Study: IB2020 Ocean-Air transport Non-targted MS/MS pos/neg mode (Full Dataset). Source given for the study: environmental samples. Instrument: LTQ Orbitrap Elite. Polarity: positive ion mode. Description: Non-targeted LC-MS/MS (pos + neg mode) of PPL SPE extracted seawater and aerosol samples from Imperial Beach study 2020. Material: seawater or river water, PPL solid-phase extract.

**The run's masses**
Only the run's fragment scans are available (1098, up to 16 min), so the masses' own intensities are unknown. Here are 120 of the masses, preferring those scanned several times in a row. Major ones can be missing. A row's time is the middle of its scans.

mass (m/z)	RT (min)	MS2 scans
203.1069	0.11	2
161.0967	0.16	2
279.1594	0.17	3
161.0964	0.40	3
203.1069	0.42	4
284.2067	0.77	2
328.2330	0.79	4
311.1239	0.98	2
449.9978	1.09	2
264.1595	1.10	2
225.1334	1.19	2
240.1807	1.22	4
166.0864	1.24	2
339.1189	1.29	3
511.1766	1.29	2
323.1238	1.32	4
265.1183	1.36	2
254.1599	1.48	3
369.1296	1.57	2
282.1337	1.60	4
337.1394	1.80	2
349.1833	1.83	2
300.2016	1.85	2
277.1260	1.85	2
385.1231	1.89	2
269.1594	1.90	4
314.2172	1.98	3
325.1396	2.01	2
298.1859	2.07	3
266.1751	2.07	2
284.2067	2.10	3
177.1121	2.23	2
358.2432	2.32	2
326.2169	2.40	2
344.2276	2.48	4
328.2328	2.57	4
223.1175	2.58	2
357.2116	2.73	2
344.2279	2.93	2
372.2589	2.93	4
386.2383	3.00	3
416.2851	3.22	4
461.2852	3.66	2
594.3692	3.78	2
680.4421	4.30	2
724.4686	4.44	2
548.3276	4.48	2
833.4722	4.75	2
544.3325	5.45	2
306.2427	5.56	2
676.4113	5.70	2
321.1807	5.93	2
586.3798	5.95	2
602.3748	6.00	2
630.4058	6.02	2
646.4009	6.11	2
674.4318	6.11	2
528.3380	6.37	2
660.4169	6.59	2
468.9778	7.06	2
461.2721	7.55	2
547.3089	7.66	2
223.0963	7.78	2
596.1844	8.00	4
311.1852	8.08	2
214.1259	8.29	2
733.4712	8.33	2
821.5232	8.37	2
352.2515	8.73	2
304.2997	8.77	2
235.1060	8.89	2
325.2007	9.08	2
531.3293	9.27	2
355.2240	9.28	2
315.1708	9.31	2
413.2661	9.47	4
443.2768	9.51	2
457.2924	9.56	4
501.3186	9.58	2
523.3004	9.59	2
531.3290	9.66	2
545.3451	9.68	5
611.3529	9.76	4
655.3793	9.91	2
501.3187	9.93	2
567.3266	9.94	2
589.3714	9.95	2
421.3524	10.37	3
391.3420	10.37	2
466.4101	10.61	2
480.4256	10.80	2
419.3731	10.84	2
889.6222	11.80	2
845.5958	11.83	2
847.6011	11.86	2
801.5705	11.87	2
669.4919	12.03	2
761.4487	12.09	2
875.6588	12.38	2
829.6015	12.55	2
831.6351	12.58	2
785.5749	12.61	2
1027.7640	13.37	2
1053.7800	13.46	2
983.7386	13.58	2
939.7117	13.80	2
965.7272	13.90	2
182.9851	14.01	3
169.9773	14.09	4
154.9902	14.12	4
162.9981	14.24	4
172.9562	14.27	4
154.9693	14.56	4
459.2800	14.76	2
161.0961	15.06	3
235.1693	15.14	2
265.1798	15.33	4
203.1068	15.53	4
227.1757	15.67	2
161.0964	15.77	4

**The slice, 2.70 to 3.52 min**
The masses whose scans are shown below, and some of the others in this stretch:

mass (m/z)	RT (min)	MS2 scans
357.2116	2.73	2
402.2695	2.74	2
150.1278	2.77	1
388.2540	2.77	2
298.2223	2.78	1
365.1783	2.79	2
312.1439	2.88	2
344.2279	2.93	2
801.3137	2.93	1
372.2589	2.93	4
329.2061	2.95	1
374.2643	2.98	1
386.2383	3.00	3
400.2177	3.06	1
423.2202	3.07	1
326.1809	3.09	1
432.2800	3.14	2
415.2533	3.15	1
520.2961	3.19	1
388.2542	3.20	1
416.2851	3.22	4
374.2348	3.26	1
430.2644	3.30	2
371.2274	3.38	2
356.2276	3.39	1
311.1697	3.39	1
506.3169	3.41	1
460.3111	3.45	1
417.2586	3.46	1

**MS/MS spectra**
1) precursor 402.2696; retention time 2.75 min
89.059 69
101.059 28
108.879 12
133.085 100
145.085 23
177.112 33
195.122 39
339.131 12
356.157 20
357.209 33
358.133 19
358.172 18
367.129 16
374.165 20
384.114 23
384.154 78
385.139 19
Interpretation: Likely formula C17H36O9 ([M+NH4]+, ion C17H40NO9+).
Fragment ions:
  357.209 C15H33O9+ (C2H7N lost)
  195.122 C8H19O5+
  177.112 C8H17O4+
  145.085 C7H13O3+
  101.059 C5H9O2+
  89.059 C4H9O2+

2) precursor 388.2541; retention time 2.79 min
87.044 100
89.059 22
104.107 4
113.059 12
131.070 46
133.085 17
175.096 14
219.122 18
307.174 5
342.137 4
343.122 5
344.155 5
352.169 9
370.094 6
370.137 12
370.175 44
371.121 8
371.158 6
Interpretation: Best ion formula, uncertain: C16H38NO9+. Likely class: Organooxygen compounds.
Fragment ions:
  307.174 C14H27O7+
  175.096 C8H15O4+
  131.070 C6H11O3+
  113.059 C6H9O2+
  89.059 C4H9O2+
  87.044 C4H7O2+

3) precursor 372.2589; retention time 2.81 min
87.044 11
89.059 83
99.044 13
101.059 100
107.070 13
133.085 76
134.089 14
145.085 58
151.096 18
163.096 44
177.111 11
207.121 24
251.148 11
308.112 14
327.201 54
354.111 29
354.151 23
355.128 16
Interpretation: Likely formula C16H34O8 ([M+NH4]+, ion C16H38NO8+).
Fragment ions:
  327.201 C14H31O8+ (C2H7N lost)
  177.111 C8H17O4+
  163.096 C7H15O4+
  151.096 C6H15O4+
  145.085 C7H13O3+
  107.070 C4H11O3+
  101.059 C5H9O2+
  99.044 C5H7O2+
  89.059 C4H9O2+
  87.044 C4H7O2+

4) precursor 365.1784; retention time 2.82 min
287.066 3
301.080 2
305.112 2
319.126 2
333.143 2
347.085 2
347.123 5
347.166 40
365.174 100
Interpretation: Precursor loses H2O to 347.166. Candidate ion formulas, none certain: C21H22FN4O+, score 0.16.

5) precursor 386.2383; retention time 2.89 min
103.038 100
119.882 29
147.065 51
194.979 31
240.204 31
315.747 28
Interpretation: Best ion formula, uncertain: C16H36NO9+.
Fragment ions:
  147.065 C6H11O4+
  103.038 C4H7O3+
Candidates for C16H32O9 [M+NH4]+, with the chance of each:
  CC1OC(OCC(O)C(O)C(O)C(O)CC(C)(C)C)C(O)C(O)C1O, p=11%
  none of these, p=89%

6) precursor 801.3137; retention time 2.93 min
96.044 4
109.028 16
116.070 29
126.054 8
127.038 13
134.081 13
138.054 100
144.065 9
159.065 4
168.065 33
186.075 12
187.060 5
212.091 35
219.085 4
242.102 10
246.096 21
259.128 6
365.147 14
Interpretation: Best ion formula, uncertain: C32H53N2O21+.
Fragment ions:
  365.147 C18H23NO7+•
  259.128 C11H19N2O5+
  246.096 C10H16NO6+
  242.102 C11H16NO5+
  219.085 C9H15O6+
  212.091 C10H14NO4+
  187.060 C8H11O5+
  186.075 C8H12NO4+
  168.065 C8H10NO3+
  159.065 C7H11O4+
  144.065 C6H10NO3+
  138.054 C7H8NO2+
  134.081 C5H12NO3+
  127.038 C6H7O3+
  126.054 C6H8NO2+
  116.070 C5H10NO2+
  109.028 C6H5O2+
  96.044 C5H6NO+

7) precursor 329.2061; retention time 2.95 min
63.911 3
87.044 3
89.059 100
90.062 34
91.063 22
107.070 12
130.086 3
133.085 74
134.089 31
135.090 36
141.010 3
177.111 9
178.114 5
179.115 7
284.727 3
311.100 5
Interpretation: By mass alone: 107.070 C4H11O3+, 89.059 C4H9O2+.

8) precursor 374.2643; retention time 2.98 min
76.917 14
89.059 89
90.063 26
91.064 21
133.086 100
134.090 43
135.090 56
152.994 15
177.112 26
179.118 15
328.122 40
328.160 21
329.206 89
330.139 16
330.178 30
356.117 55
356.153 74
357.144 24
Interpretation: Best ion formula, uncertain: C18H36N3O5+. Another ion of the same compound would help confirm this.

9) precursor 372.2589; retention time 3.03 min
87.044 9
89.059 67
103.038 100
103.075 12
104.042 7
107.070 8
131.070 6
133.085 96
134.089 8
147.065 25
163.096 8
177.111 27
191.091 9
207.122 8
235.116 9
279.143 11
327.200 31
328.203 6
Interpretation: Likely formula C16H34O8 ([M+NH4]+, ion C16H38NO8+).
Fragment ions:
  327.200 C14H31O8+ (C2H7N lost)
  191.091 C8H15O5+
  177.111 C8H17O4+
  163.096 C7H15O4+
  147.065 C6H11O4+
  131.070 C6H11O3+
  107.070 C4H11O3+
  103.075 C5H11O2+
  103.038 C4H7O3+
  89.059 C4H9O2+
  87.044 C4H7O2+
Candidates for C16H34O8 [M+NH4]+, with the chance of each:
  CCOCCOCCOCCOCCOCCOCCOCCO, p=13%
  none of these, p=87%

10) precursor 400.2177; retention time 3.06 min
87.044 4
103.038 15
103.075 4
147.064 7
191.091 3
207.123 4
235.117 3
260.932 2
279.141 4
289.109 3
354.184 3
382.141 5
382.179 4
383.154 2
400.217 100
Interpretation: Likely formula C16H30O10 ([M+NH4]+, ion C16H34NO10+).
Fragment ions:
  400.217 C16H34NO10+ (precursor)
  235.117 C10H19O6+
  207.123 C9H19O5+
  191.091 C8H15O5+
  147.064 C6H11O4+
  103.075 C5H11O2+
  103.038 C4H7O3+
  87.044 C4H7O2+
Candidates for C16H30O10 [M+NH4]+, with the chance of each:
  CCOC(=O)COCCOCCOCCOCCOCCOCC(=O)O (in silico), p=13%
  COC(=O)CCOCCOCCOCCOCCOCCOCC(=O)O, p=9%
  none of these, p=78%

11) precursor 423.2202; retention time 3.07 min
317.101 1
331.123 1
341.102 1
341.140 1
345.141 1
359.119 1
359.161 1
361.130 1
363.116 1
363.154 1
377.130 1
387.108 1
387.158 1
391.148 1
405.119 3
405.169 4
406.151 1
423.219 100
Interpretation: Composition C17H36NaO10+; not identified further. Another ion of the same compound would help confirm this.

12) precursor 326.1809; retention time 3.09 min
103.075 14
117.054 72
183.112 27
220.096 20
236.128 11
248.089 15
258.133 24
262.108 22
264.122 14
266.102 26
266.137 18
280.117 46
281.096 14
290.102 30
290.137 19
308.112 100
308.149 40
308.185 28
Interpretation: By mass alone: 117.054 C5H9O3+, 103.075 C5H11O2+.

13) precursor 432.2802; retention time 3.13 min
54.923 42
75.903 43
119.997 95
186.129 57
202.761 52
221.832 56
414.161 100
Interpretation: Composition C18H42NO10+; not identified further. A better scan would help confirm this.

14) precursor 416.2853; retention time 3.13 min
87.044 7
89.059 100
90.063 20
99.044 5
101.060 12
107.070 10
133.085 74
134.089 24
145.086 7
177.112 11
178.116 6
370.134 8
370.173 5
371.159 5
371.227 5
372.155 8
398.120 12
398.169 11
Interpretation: Likely formula C18H38O9 ([M+NH4]+, ion C18H42NO9+).
Fragment ions:
  371.227 C16H35O9+ (C2H7N lost)
  177.112 C8H17O4+
  145.086 C7H13O3+
  107.070 C4H11O3+
  101.060 C5H9O2+
  99.044 C5H7O2+
  89.059 C4H9O2+
  87.044 C4H7O2+
Candidates for C18H38O9 [M+NH4]+, with the chance of each:
  3,6,9,12,15,18,21,24-octaoxahexacosan-1-ol, CCOCCOCCOCCOCCOCCOCCOCCOCCO, p=48%
  OCCOCCOCCOCCCCOCCOCCOCCOCCO, p=6%
  none of these, p=46%

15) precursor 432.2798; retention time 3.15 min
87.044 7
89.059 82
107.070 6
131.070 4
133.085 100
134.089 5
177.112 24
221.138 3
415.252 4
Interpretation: [M+NH4]+ of C18H38O10, probably Nonaethylene glycol, OCCOCCOCCOCCOCCOCCOCCOCCOCCO. Likely class: Organooxygen compounds.
Fragment ions:
  415.252 C18H39O10+ (NH3 lost)
  177.112 C8H17O4+
  131.070 C6H11O3+
  107.070 C4H11O3+
  89.059 C4H9O2+
  87.044 C4H7O2+
Candidates for C18H38O10 [M+NH4]+, with the chance of each:
  Nonaethylene glycol, OCCOCCOCCOCCOCCOCCOCCOCCOCCO, p=87%
  none of these, p=13%

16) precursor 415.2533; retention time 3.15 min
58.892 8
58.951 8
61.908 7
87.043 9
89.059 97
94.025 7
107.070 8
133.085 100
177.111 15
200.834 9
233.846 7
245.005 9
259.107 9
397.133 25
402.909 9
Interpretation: [M+H]+ of C18H38O10, probably Nonaethylene glycol, OCCOCCOCCOCCOCCOCCOCCOCCOCCO. A better scan would help confirm this.
Fragment ions:
  177.111 C8H17O4+
  107.070 C4H11O3+
  89.059 C4H9O2+
  87.043 C4H7O2+
Candidates for C18H38O10 [M+H]+, with the chance of each:
  Nonaethylene glycol, OCCOCCOCCOCCOCCOCCOCCOCCOCCO, p=76%
  none of these, p=24%

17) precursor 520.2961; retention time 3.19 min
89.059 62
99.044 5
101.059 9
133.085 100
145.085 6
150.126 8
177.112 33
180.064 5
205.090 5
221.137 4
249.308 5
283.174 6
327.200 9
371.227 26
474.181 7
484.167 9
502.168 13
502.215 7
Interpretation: Likely formula C21H42O13 ([M+NH4]+, ion C21H46NO13+).
Fragment ions:
  371.227 C16H35O9+
  327.200 C14H31O8+
  283.174 C12H27O7+
  221.137 C10H21O5+
  180.064 C9H10NO3+
  177.112 C8H17O4+
  150.126 C10H16N+
  145.085 C7H13O3+
  101.059 C5H9O2+
  99.044 C5H7O2+
  89.059 C4H9O2+
Candidates for C21H42O13 [M+NH4]+, with the chance of each:
  OCCOCCOCCOCCOCCOCCOCCOCCOC1OCC(O)C(O)C1O (in silico), p=10%
  OCCOCCOCCOCCOCCOCCOCCOCCOC1OC(CO)C(O)C1O (in silico), p=5%
  none of these, p=85%

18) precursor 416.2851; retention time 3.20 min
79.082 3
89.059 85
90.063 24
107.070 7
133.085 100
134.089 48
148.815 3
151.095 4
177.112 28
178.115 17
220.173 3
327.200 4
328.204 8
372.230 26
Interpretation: Likely formula C18H38O9 ([M+NH4]+, ion C18H42NO9+).
Fragment ions:
  177.112 C8H17O4+
  107.070 C4H11O3+
  89.059 C4H9O2+
Candidates for C18H38O9 [M+NH4]+, with the chance of each:
  3,6,9,12,15,18,21,24-octaoxahexacosan-1-ol, CCOCCOCCOCCOCCOCCOCCOCCOCCO, p=48%
  OCCOCCOCCOCCCCOCCOCCOCCOCCO, p=6%
  none of these, p=46%

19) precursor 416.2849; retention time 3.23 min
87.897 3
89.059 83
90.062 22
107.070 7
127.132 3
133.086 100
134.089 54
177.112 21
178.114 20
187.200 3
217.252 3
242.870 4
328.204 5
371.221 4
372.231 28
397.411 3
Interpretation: Likely formula C18H38O9 ([M+NH4]+, ion C18H42NO9+). Likely class: Organooxygen compounds.
Fragment ions:
  177.112 C8H17O4+
  107.070 C4H11O3+
  89.059 C4H9O2+
Candidates for C18H38O9 [M+NH4]+, with the chance of each:
  3,6,9,12,15,18,21,24-octaoxahexacosan-1-ol, CCOCCOCCOCCOCCOCCOCCOCCOCCO, p=48%
  OCCOCCOCCOCCCCOCCOCCOCCOCCO, p=6%
  none of these, p=46%

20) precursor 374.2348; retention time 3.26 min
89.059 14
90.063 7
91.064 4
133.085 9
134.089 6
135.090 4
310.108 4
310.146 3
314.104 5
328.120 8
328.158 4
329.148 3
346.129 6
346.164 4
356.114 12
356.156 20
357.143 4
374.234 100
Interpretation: By mass alone: 89.059 C4H9O2+.

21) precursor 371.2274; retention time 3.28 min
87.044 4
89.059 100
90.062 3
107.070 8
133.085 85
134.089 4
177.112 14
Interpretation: [M+H]+ of C16H34O9; best candidate, uncertain: Octaethylene glycol, OCCOCCOCCOCCOCCOCCOCCOCCO.
Fragment ions:
  177.112 C8H17O4+
  107.070 C4H11O3+
  89.059 C4H9O2+
Candidates for C16H34O9 [M+H]+, with the chance of each:
  Octaethylene glycol, OCCOCCOCCOCCOCCOCCOCCOCCO, p=57%
  none of these, p=43%

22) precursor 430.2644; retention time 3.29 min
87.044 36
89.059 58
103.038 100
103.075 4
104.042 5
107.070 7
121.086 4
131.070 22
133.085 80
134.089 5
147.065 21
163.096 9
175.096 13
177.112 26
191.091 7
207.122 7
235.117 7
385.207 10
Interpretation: [M+NH4]+ of C18H36O10; best candidate, uncertain: CCOC(=O)COCCOCCOCCOCCOCCOCCOCCO. Likely class: Carboxylic acids and derivatives.
Fragment ions:
  385.207 C16H33O10+ (C2H7N lost)
  235.117 C10H19O6+
  207.122 C9H19O5+
  191.091 C8H15O5+
  177.112 C8H17O4+
  175.096 C8H15O4+
  163.096 C7H15O4+
  147.065 C6H11O4+
  131.070 C6H11O3+
  107.070 C4H11O3+
  103.038 C4H7O3+
  89.059 C4H9O2+
  87.044 C4H7O2+
Candidates for C18H36O10 [M+NH4]+, with the chance of each:
  CCOC(=O)COCCOCCOCCOCCOCCOCCOCCO, p=69%
  COC(=O)CCOCCOCCOCCOCCOCCOCCOCCO, p=5%
  none of these, p=26%

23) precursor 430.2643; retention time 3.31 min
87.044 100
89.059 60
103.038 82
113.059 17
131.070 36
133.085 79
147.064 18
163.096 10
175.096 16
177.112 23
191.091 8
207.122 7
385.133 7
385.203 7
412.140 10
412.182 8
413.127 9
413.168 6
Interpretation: [M+NH4]+ of C18H36O10; best candidate, uncertain: CCOC(=O)COCCOCCOCCOCCOCCOCCOCCO.
Fragment ions:
  207.122 C9H19O5+
  191.091 C8H15O5+
  177.112 C8H17O4+
  175.096 C8H15O4+
  163.096 C7H15O4+
  147.064 C6H11O4+
  131.070 C6H11O3+
  113.059 C6H9O2+
  103.038 C4H7O3+
  89.059 C4H9O2+
  87.044 C4H7O2+
Candidates for C18H36O10 [M+NH4]+, with the chance of each:
  CCOC(=O)COCCOCCOCCOCCOCCOCCOCCO, p=67%
  COC(=O)CCOCCOCCOCCOCCOCCOCCOCCO, p=5%
  none of these, p=28%

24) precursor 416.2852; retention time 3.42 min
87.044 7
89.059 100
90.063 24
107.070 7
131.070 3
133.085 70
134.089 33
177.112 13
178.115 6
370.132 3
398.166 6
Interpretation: Likely formula C18H38O9 ([M+NH4]+, ion C18H42NO9+). Likely class: Organooxygen compounds.
Fragment ions:
  177.112 C8H17O4+
  107.070 C4H11O3+
  89.059 C4H9O2+
  87.044 C4H7O2+
Candidates for C18H38O9 [M+NH4]+, with the chance of each:
  3,6,9,12,15,18,21,24-octaoxahexacosan-1-ol, CCOCCOCCOCCOCCOCCOCCOCCOCCO, p=48%
  OCCOCCOCCOCCCCOCCOCCOCCOCCO, p=6%
  none of these, p=46%

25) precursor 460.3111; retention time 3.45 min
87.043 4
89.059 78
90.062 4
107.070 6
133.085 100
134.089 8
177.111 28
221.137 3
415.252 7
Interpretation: [M+NH4]+ of C20H42O10; best candidate, uncertain: PEG-10EO, CCOCCOCCOCCOCCOCCOCCOCCOCCOCCO.
Fragment ions:
  415.252 C18H39O10+ (C2H7N lost)
  177.111 C8H17O4+
  107.070 C4H11O3+
  89.059 C4H9O2+
  87.043 C4H7O2+
Candidates for C20H42O10 [M+NH4]+, with the chance of each:
  PEG-10EO, CCOCCOCCOCCOCCOCCOCCOCCOCCOCCO, p=55%
  none of these, p=45%

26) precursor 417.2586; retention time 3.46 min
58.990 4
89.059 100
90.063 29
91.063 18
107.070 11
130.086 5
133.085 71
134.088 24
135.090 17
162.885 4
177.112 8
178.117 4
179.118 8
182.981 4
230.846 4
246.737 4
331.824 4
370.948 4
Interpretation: [M+H]+ of C18H38O10, probably Nonaethylene glycol, OCCOCCOCCOCCOCCOCCOCCOCCOCCO. What was isolated is the M+2 isotope of that ion.

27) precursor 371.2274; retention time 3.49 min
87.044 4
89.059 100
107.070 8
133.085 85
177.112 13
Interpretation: [M+H]+ of C16H34O9; best candidate, uncertain: Octaethylene glycol, OCCOCCOCCOCCOCCOCCOCCOCCO. Likely class: Organooxygen compounds.
Fragment ions:
  177.112 C8H17O4+
  107.070 C4H11O3+
  89.059 C4H9O2+
  87.044 C4H7O2+
Candidates for C16H34O9 [M+H]+, with the chance of each:
  Octaethylene glycol, OCCOCCOCCOCCOCCOCCOCCOCCO, p=57%
  none of these, p=43%

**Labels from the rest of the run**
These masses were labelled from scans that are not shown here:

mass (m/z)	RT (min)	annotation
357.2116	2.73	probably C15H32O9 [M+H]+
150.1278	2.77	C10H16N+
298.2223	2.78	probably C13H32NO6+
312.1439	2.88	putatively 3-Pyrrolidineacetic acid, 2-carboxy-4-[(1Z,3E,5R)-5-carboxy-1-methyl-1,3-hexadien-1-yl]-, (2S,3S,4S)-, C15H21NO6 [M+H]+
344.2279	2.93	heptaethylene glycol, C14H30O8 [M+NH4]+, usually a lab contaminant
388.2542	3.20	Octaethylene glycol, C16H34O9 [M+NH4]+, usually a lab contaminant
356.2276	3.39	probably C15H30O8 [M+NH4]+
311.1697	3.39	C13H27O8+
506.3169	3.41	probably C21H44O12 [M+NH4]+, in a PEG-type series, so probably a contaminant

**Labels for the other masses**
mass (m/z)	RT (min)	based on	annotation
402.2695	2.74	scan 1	probably C17H36O9 [M+NH4]+
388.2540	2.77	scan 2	tentatively C16H38NO9+
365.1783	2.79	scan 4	unknown
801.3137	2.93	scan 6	tentatively C32H53N2O21+
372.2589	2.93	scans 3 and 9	probably C16H34O8 [M+NH4]+, in a PEG-type series, so probably a contaminant
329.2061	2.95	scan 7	unknown
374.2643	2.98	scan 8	tentatively C18H36N3O5+
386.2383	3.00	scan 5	tentatively C16H36NO9+
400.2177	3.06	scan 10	probably C16H30O10 [M+NH4]+
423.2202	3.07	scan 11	probably C17H36NaO10+
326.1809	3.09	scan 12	unknown
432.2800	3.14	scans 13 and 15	likely Nonaethylene glycol, C18H38O10 [M+NH4]+, usually a lab contaminant
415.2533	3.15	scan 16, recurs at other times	likely Nonaethylene glycol, C18H38O10 [M+H]+, usually a lab contaminant (perhaps background, or a peak's tail)
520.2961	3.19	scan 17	probably C21H42O13 [M+NH4]+
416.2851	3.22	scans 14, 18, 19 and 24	probably C18H38O9 [M+NH4]+, in a PEG-type series, so probably a contaminant
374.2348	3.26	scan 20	unknown
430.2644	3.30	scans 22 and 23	tentatively CCOC(=O)COCCOCCOCCOCCOCCOCCOCCO, C18H36O10 [M+NH4]+, usually a lab contaminant
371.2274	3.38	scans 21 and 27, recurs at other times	tentatively Octaethylene glycol, C16H34O9 [M+H]+, usually a lab contaminant (perhaps background, or a peak's tail)
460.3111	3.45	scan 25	tentatively PEG-10EO, C20H42O10 [M+NH4]+, usually a lab contaminant
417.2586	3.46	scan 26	perhaps an isotope peak of C18H39O10+